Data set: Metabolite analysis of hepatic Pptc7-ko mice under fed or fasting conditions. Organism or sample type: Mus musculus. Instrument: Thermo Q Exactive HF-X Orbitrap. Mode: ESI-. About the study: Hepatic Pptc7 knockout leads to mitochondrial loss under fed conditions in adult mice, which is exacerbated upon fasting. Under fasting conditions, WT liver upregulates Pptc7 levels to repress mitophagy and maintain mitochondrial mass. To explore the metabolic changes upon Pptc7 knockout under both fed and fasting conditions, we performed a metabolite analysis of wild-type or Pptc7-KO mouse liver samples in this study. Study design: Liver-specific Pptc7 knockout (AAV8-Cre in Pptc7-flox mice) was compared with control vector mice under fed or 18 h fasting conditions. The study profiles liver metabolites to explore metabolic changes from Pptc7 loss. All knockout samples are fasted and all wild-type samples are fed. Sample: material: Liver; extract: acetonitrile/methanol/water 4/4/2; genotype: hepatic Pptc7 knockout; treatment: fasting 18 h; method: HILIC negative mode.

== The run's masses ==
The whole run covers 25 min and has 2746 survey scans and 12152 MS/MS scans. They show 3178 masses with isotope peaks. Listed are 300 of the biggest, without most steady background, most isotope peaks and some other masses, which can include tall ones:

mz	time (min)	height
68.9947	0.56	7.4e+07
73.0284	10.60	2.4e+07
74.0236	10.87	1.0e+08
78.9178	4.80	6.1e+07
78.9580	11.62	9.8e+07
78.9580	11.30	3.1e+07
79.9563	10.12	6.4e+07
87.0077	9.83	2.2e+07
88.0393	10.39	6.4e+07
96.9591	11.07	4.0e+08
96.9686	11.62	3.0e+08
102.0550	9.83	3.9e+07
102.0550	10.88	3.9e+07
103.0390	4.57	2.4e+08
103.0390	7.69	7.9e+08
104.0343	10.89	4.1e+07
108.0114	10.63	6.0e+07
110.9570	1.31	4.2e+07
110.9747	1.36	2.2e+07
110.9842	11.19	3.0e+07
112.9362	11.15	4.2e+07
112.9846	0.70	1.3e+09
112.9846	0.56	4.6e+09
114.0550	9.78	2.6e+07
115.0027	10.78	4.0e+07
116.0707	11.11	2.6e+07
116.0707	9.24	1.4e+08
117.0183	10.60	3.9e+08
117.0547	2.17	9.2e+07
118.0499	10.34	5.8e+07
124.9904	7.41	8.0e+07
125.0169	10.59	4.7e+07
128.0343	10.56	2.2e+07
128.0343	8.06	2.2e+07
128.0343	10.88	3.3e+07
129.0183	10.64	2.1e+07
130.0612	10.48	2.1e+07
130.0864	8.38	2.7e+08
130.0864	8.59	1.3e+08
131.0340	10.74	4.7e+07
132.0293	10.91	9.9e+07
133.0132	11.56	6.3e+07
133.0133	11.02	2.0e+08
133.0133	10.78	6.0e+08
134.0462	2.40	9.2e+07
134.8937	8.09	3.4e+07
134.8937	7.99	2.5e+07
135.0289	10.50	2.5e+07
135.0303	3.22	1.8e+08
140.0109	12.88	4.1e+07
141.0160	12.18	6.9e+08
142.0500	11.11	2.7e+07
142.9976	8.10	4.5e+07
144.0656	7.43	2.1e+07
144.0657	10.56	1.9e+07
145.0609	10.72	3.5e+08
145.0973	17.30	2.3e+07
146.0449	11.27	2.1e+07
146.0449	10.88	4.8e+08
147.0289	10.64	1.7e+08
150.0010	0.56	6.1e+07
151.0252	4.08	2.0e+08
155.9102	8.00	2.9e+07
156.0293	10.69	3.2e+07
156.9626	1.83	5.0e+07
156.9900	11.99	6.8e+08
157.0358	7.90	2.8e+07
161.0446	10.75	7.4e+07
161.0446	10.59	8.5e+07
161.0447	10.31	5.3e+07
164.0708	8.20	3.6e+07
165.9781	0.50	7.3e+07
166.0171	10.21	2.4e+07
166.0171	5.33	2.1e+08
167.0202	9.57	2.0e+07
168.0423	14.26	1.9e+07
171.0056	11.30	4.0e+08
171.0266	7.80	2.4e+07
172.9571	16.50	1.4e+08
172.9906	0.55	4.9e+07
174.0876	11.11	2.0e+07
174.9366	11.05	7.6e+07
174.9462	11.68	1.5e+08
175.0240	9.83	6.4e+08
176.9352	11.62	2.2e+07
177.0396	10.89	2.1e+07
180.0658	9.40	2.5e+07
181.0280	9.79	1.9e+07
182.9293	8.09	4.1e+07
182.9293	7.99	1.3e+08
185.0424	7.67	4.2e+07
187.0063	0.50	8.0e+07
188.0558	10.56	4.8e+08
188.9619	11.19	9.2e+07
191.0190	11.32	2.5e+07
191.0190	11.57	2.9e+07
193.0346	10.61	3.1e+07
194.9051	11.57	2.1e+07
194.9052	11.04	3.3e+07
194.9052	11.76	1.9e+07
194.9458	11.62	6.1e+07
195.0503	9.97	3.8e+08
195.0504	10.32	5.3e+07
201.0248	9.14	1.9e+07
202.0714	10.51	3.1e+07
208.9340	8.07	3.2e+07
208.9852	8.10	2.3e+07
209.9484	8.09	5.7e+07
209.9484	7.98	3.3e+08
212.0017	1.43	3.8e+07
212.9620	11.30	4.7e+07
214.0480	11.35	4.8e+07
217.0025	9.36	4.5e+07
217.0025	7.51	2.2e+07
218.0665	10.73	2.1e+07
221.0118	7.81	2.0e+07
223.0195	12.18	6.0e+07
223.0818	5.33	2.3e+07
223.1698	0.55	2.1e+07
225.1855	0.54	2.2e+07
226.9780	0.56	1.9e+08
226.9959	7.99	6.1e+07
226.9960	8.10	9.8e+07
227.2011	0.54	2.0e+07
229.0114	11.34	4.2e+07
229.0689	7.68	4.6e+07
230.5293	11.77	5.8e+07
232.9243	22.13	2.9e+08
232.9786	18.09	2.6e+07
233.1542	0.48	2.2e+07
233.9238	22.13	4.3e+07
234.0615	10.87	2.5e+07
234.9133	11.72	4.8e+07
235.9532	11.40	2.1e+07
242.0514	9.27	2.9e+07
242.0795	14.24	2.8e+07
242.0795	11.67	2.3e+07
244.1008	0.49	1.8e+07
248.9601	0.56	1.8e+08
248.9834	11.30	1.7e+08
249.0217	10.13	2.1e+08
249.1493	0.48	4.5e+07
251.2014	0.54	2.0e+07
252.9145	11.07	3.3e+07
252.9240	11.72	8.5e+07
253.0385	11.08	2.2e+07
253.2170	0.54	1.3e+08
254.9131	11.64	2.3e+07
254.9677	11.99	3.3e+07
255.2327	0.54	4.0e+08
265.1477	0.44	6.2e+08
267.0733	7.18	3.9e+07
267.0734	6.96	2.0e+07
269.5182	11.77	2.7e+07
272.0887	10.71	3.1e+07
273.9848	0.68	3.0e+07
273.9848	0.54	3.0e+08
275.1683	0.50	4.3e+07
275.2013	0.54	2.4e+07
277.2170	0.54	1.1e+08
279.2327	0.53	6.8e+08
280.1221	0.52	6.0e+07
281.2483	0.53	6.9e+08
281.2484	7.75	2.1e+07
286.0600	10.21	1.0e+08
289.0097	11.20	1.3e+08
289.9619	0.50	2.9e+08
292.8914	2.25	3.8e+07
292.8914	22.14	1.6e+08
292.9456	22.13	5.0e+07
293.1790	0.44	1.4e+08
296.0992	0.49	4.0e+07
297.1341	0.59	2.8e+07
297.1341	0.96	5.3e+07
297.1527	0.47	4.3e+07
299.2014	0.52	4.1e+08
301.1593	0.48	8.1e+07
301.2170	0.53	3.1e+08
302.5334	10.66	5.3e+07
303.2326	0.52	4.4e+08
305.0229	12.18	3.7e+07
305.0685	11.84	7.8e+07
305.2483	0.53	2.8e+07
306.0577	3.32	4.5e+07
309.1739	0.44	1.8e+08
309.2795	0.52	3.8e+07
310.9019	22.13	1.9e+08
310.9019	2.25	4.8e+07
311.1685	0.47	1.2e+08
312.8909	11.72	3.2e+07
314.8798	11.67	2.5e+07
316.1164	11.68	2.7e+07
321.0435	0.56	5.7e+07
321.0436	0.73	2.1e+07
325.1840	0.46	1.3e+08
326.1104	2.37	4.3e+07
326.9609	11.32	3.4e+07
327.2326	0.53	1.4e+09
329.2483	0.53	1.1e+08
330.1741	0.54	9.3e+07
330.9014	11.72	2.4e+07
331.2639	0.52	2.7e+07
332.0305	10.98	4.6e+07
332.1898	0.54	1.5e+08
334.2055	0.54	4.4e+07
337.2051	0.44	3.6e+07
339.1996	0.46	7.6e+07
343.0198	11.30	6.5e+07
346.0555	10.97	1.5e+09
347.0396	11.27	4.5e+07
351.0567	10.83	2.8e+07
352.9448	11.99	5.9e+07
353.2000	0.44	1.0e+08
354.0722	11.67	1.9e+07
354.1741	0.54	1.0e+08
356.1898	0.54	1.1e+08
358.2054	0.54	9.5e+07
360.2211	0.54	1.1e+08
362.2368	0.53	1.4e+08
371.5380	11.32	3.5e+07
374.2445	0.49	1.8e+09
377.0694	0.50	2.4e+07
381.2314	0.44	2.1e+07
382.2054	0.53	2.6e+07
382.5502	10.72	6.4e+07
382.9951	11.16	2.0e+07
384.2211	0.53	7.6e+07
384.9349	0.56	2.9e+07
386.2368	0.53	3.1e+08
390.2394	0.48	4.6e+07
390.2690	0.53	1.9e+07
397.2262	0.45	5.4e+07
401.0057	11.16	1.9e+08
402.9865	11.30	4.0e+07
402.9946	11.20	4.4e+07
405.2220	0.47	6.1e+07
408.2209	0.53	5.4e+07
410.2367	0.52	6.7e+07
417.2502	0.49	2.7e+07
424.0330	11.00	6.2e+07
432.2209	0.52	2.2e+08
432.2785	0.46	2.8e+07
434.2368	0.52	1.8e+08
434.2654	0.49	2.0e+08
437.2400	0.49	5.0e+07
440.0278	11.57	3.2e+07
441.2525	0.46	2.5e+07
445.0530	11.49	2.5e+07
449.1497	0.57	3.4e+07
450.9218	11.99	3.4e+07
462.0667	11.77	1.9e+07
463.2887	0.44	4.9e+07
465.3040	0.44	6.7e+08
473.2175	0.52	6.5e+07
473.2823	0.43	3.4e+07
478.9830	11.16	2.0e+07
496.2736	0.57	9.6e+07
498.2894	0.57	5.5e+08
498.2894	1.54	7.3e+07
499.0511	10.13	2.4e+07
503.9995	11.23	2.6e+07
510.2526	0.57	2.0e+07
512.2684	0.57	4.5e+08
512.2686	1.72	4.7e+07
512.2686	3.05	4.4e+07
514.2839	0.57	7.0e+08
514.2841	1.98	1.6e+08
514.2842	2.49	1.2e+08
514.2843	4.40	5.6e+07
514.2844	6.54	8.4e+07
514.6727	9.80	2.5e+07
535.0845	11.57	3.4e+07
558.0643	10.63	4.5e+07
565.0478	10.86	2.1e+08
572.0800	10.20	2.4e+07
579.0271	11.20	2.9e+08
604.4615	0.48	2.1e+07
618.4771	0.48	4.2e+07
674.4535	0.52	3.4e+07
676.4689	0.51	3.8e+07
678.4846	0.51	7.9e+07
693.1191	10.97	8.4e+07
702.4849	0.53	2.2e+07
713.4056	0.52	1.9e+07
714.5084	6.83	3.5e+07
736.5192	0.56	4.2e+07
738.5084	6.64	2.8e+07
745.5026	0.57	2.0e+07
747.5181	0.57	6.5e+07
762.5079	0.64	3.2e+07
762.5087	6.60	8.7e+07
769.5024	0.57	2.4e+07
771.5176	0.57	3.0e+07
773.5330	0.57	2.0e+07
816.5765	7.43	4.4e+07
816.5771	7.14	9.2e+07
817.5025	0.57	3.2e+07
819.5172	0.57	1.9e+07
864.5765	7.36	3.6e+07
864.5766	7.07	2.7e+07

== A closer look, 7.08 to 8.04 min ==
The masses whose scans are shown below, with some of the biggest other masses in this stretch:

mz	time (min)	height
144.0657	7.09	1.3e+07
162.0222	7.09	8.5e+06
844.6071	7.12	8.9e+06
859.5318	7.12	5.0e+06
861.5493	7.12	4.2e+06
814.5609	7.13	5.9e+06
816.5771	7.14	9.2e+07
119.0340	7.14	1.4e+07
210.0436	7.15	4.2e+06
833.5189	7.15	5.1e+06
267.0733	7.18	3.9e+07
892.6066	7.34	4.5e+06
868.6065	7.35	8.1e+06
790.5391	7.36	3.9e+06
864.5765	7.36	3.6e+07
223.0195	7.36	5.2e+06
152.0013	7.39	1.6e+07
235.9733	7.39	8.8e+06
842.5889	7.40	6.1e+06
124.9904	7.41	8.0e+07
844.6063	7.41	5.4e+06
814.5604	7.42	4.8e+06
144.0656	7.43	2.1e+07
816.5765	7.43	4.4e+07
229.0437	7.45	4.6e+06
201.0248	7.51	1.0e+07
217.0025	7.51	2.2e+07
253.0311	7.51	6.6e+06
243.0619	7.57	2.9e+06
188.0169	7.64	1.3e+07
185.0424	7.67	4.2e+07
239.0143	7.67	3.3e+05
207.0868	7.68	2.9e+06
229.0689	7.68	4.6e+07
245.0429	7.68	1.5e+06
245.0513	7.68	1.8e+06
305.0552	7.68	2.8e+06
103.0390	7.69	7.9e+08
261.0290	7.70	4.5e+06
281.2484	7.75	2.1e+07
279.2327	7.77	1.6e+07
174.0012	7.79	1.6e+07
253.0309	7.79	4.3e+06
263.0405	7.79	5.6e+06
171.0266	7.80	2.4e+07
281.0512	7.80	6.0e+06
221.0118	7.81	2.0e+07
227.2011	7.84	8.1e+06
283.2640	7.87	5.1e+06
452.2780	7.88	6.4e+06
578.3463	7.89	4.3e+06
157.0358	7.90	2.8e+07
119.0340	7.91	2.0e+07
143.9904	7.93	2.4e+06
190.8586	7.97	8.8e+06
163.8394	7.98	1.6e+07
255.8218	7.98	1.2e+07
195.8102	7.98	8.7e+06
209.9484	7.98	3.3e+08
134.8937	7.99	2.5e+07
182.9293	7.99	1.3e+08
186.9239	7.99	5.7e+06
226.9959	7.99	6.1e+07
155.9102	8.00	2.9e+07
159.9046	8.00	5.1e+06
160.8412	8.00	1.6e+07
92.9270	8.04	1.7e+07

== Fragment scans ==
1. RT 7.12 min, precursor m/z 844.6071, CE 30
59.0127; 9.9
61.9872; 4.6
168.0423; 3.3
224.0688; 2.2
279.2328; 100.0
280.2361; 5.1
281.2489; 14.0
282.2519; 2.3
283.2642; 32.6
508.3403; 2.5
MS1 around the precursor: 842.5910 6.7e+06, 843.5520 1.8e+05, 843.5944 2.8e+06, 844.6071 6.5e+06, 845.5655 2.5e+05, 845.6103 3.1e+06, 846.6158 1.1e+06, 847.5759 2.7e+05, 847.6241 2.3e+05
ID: C46H87NO10P-; most likely C44H84NO8P as [M+CH3COO]-. No structure assigned. Estimated probability 0.97.
Peaks: 59.0127 C2H3O2-

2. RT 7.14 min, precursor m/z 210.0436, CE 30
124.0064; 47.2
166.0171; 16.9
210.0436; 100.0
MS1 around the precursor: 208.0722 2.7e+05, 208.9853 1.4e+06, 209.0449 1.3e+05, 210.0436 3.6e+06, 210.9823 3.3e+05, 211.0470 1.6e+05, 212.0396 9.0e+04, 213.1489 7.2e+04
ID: C6H12NO5S-; most likely C6H13NO5S as [M-H]-. No structure assigned. Estimated probability 0.99.
Peaks: 124.0064 C2H6NO3S-; 166.0171 C4H8NO4S-; 210.0436 precursor
Chance of each structure for C6H13NO5S [M-H]-: 2-(3-hydroxybutanoylamino)ethanesulfonic acid, CC(O)CC(=O)NCCS(=O)(=O)O (in silico) 0.15; not listed 0.85

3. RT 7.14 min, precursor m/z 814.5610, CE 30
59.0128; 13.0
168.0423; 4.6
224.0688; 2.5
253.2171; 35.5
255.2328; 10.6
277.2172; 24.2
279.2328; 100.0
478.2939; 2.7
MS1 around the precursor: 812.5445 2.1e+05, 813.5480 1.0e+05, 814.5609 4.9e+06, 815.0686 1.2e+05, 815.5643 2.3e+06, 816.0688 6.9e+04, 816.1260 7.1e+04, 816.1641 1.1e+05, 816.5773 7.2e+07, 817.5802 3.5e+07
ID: Probably PC 34:3, C42H78NO8P, as [M+CH3COO]-. Estimated probability 0.89.
Peaks: 59.0128 C2H3O2-; 168.0423 C4H11NO4P-

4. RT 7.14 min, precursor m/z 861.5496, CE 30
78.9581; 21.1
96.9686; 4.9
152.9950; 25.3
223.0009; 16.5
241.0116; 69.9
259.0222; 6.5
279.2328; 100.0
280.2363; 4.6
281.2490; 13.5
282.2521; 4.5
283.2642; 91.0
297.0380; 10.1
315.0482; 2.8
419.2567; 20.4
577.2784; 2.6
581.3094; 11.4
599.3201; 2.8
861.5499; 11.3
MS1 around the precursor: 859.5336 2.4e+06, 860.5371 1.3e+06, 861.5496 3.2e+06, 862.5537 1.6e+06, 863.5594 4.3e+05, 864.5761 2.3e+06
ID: [M-H]- of PI 18:0_18:2, C45H83O13P (rule-based lipid annotation).
Peaks: 78.9581 O3P-; 96.9686 H2O4P-; 152.9950 C3H6O5P-; 223.0009 C6H8O7P-; 259.0222 C13H7O6-; 297.0380 C16H9O6-; 419.2567 C28H35O3-; 861.5499 precursor

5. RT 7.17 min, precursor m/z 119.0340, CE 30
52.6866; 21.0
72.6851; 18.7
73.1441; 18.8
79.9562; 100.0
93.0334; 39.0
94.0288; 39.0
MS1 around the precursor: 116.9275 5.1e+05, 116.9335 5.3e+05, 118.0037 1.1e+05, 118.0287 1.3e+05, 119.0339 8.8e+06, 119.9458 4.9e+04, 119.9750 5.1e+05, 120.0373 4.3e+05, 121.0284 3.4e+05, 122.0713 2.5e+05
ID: Likely inorganic or metal-containing ion. A better scan would help confirm this. Estimated probability 0.78.

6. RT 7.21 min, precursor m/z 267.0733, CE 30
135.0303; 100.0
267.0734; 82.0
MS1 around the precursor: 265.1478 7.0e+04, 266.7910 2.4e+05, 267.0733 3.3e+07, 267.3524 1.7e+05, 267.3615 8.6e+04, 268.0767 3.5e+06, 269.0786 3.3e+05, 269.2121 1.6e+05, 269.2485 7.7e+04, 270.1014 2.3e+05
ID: [M-H]- of C10H12N4O5, probably Inosine, O=c1nc[nH]c2c1ncn2C1OC(CO)C(O)C1O. Estimated probability 0.74. Class: Purine nucleosides.
Peaks: 135.0303 C5H3N4O-; 267.0734 precursor
Chance of each structure for C10H12N4O5 [M-H]-: Inosine, O=c1nc[nH]c2c1ncn2C1OC(CO)C(O)C1O 0.74; Allopurinol riboside, OCC1OC(n2ncc3c(O)ncnc32)C(O)C1O 0.14; 2-(hydroxymethyl)-5-(2-hydroxypurin-9-yl)oxolane-3,4-diol, O=c1nc2c(c[nH]1)ncn2C1OC(CO)C(O)C1O 0.03; not listed 0.09

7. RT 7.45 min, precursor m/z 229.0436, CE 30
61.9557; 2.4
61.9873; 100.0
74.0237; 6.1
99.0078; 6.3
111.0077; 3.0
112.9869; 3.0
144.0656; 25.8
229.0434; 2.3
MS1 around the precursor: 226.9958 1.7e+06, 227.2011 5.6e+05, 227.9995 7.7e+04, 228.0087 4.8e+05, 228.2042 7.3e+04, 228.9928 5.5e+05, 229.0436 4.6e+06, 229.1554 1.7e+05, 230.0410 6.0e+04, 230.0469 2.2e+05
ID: Unknown.

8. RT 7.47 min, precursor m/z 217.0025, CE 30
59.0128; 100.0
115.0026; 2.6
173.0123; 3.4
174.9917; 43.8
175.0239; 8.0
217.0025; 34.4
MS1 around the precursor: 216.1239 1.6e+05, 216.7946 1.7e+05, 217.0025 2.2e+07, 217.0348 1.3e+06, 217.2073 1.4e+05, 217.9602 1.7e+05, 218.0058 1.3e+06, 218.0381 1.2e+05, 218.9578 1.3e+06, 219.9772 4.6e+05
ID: Tentative formulas, best first: C4H11O6P2-, score 0.30; C5H5N4O4S-, score 0.09. Precursor loses C2H2O to 174.9917.

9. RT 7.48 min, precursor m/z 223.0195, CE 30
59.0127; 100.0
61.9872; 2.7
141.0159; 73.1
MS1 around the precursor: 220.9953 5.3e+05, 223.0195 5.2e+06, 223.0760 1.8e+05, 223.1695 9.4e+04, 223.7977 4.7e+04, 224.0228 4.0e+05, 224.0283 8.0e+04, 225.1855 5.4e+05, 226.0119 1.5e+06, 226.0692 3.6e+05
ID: Likely salt cluster ion: C6H9O6Na2-. Estimated probability 0.97.

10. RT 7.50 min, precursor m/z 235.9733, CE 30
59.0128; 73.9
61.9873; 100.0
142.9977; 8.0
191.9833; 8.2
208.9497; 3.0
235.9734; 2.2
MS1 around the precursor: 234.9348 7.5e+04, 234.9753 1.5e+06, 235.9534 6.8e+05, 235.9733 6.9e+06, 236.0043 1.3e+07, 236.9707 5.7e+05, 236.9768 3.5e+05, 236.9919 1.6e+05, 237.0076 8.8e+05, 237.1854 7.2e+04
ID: Likely salt cluster ion: C4H8NO6PK-. Estimated probability 0.97. The spectrum may be mixed.

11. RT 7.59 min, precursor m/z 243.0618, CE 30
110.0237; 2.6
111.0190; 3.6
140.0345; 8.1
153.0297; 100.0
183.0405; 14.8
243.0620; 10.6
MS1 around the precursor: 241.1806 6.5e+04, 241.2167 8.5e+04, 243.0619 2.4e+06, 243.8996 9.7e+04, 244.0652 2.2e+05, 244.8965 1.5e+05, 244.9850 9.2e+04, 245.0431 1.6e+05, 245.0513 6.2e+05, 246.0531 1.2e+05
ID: Level 2: Pseudouridine | C9H12N2O6 | [M-H]- | OCC1OC(c2cnc(O)nc2O)C(O)C1O Stereochemistry is not determined.
Peaks: 110.0237 C5H4NO2-; 111.0190 C4H3N2O2-; 140.0345 C6H6NO3-; 153.0297 C6H5N2O3-; 183.0405 C7H7N2O4-; 243.0620 precursor

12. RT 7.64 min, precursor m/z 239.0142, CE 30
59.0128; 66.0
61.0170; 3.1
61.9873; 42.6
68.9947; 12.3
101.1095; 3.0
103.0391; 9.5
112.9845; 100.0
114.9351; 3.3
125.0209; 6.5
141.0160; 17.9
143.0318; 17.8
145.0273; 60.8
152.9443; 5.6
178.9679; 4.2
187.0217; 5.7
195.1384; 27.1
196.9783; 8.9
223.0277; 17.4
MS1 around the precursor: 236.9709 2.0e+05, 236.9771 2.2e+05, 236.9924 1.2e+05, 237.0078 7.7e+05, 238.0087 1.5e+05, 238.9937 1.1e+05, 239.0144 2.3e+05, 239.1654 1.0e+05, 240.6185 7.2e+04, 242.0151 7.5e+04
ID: Unknown.

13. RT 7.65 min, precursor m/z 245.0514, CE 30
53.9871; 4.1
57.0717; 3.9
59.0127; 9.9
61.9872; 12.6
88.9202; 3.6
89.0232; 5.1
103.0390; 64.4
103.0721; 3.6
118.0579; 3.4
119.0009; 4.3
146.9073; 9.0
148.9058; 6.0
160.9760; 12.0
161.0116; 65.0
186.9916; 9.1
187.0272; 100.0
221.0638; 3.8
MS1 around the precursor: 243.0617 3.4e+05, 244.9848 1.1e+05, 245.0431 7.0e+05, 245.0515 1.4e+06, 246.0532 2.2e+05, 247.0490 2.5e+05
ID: No annotation.

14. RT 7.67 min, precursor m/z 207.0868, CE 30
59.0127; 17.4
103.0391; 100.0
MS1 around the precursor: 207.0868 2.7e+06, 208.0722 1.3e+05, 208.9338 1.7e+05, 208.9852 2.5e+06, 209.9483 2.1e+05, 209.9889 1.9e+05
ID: Ion formula C8H15O6-; adduct and structure open. Estimated probability 0.98.
Peaks: 59.0127 C2H3O2-; 103.0391 C4H7O3-

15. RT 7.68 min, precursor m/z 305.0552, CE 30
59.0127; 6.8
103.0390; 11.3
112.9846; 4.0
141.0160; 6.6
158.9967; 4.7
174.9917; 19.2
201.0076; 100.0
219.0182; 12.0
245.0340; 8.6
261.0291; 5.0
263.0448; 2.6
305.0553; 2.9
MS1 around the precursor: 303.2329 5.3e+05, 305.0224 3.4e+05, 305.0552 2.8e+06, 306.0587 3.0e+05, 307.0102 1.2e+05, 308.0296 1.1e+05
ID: No annotation.

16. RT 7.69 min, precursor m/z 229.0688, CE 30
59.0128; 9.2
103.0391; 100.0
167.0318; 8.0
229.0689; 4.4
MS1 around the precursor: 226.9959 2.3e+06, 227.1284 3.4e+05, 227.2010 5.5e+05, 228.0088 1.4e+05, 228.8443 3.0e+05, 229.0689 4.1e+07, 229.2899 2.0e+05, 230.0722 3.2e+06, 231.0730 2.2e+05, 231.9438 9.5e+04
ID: Ion formula C8H14NaO6-; adduct and structure open. Another ion of the same compound would help confirm this. Estimated probability 0.95.
Peaks: 59.0128 C2H3O2-; 103.0391 C4H7O3-; 167.0318 C6H8NaO4-; 229.0689 precursor

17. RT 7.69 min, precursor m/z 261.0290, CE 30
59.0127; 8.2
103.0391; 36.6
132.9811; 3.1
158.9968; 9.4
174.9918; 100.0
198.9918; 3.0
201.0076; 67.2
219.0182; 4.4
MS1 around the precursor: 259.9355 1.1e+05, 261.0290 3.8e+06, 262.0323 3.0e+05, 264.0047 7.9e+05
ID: Precursor loses C2H4O2 to 201.0076.

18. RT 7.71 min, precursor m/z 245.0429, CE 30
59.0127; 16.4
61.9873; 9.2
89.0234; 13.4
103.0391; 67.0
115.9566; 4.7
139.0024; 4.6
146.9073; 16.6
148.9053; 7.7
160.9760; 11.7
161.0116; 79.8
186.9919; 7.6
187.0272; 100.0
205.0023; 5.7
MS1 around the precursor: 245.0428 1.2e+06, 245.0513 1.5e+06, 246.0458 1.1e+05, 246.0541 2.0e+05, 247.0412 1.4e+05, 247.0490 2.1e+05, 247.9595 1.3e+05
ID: No annotation. The spectrum may be mixed.

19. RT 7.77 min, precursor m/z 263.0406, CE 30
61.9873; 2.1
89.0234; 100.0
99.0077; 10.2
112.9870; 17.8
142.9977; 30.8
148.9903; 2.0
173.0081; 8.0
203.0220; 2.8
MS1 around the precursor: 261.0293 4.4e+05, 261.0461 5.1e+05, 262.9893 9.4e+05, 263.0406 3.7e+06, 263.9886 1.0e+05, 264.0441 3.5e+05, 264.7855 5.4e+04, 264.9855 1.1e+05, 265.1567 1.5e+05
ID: Ion formula C9H11O9-; adduct and structure open. Estimated probability 0.96.
Peaks: 89.0234 C3H5O3-; 99.0077 C4H3O3-; 112.9870 C4HO4-; 142.9977 C5H3O5-; 173.0081 C6H5O6-
Chance of each structure for C9H12O9 [M-H]-: CC(O)C(=O)OC(O)(CO)C1OC(=O)C(O)=C1O 0.07; CC(O)C(=O)OC1(CO)OC(=O)C(CO)OC1=O 0.07; not listed 0.86

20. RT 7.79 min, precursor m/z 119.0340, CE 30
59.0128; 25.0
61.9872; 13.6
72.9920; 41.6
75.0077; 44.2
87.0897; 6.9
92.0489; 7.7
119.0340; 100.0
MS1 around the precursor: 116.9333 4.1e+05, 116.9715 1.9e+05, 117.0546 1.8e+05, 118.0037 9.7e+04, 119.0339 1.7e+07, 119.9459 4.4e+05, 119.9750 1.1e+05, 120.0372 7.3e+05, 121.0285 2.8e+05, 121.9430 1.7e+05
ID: Possibly a dimer of the ion at 59.0128. Precursor loses C2H6O to 72.9920, C2H4O2 to 59.0128.

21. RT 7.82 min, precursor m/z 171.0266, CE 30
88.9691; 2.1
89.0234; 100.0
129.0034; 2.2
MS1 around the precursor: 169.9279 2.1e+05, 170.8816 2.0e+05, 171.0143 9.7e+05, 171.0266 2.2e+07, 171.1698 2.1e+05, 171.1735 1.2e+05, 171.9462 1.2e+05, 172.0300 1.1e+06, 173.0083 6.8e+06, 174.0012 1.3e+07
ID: [M-H+HCOONa]- of C4H8O3; best candidate, uncertain: 3-hydroxybutyric acid, CC(O)CC(=O)O. Another ion of the same compound would help confirm this. Estimated probability 0.56.
Peaks: 89.0234 C3H5O3-

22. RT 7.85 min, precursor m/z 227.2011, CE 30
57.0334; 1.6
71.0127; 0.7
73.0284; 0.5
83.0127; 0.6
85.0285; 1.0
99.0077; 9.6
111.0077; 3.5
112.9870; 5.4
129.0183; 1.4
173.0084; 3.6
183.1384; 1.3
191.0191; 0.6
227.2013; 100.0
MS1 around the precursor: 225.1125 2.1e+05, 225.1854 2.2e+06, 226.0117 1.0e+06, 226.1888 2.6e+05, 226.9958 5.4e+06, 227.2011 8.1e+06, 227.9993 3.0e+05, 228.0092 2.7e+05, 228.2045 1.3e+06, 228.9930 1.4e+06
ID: C14H27O2-; most likely C14H28O2 as [M-H]-. No structure assigned.

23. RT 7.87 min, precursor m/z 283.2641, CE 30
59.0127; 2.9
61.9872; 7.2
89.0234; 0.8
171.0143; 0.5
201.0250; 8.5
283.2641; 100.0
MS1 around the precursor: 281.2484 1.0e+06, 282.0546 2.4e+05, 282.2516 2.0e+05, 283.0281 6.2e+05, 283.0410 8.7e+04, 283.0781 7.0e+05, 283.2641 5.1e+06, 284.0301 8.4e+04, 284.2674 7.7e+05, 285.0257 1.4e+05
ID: Ion formula C18H35O2-; adduct and structure open.

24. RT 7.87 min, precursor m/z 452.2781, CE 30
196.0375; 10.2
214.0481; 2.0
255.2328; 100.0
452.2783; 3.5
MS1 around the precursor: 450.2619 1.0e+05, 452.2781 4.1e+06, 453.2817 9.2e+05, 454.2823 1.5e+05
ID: Level 3: LPE 16:0 | C21H44NO7P | [M-H]-. Branching and the place of the chain on the backbone are not determined.
Peaks: 196.0375 C5H11NO5P-; 452.2783 precursor

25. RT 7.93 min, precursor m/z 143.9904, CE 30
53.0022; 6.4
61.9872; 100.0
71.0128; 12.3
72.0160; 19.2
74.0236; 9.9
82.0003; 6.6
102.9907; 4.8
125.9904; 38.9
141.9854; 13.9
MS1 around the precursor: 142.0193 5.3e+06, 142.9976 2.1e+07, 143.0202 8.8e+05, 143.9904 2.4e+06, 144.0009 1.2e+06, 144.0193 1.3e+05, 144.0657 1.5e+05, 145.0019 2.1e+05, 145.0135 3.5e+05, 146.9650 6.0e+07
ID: No confident match or formula.

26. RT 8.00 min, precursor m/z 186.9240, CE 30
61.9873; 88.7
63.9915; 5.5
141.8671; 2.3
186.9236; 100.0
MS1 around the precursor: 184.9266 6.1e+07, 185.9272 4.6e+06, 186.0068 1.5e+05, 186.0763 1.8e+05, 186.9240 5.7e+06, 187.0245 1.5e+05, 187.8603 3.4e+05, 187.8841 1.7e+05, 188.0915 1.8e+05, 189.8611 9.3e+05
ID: Likely inorganic or metal-containing ion. A better scan would help confirm this. Estimated probability 0.78.

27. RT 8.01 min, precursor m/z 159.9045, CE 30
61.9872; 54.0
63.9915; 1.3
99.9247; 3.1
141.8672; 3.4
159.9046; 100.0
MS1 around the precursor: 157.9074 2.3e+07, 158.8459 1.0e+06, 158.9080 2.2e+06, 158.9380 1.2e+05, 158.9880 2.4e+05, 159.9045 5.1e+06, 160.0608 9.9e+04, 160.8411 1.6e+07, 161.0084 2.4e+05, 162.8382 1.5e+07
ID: Likely inorganic or metal-containing ion. Estimated probability 0.80.

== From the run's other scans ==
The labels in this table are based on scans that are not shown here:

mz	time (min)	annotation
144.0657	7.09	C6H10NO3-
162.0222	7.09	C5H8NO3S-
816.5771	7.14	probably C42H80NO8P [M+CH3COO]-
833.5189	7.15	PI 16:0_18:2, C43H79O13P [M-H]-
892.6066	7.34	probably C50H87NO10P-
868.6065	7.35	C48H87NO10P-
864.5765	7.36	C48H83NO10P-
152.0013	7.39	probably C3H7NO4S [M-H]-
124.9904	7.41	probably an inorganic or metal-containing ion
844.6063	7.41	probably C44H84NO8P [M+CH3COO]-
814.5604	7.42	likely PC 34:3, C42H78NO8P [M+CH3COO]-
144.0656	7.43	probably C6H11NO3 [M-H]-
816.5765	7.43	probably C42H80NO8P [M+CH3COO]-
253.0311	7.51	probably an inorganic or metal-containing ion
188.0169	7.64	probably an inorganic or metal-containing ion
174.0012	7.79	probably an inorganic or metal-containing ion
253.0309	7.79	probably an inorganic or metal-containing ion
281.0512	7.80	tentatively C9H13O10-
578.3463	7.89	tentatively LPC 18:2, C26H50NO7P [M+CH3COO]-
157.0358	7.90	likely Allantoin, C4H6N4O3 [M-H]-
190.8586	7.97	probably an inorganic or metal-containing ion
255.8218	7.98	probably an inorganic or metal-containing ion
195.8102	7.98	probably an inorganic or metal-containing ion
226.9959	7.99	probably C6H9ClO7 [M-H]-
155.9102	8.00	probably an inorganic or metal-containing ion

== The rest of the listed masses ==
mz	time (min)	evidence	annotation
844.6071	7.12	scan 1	probably C44H84NO8P [M+CH3COO]-
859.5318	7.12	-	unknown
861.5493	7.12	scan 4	PI 18:0_18:2, C45H83O13P [M-H]-
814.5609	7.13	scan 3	likely PC 34:3, C42H78NO8P [M+CH3COO]-
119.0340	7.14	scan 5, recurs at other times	probably an inorganic or metal-containing ion (perhaps background, or a peak's tail)
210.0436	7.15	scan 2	probably C6H13NO5S [M-H]-
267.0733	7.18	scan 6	likely Inosine, C10H12N4O5 [M-H]-
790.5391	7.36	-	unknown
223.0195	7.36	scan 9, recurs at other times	probably a salt cluster ion (perhaps background, or a peak's tail)
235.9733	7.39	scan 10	probably a salt cluster ion
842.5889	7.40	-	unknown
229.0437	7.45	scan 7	unknown
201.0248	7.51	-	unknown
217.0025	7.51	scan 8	unknown
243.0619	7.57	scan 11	putatively Pseudouridine, C9H12N2O6 [M-H]-
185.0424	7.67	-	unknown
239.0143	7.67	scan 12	unknown
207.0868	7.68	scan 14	C8H15O6-
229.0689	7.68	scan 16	probably C8H14NaO6-
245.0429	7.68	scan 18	unknown
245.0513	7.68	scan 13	unknown
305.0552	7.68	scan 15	unknown
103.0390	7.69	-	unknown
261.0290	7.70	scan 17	unknown
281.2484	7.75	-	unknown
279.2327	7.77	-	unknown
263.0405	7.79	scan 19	C9H11O9-
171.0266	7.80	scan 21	tentatively 3-hydroxybutyric acid, C4H8O3 [M-H+HCOONa]-
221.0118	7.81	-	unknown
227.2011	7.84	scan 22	probably C14H28O2 [M-H]-
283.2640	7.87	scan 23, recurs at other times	probably C18H35O2- (perhaps background, or a peak's tail)
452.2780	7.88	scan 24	LPE 16:0, C21H44NO7P [M-H]-
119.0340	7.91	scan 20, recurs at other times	unknown (perhaps background, or a peak's tail)
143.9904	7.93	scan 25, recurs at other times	unknown (perhaps background, or a peak's tail)
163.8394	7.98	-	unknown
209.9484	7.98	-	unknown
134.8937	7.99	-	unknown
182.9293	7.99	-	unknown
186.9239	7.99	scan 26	probably an inorganic or metal-containing ion
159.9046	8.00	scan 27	probably an inorganic or metal-containing ion
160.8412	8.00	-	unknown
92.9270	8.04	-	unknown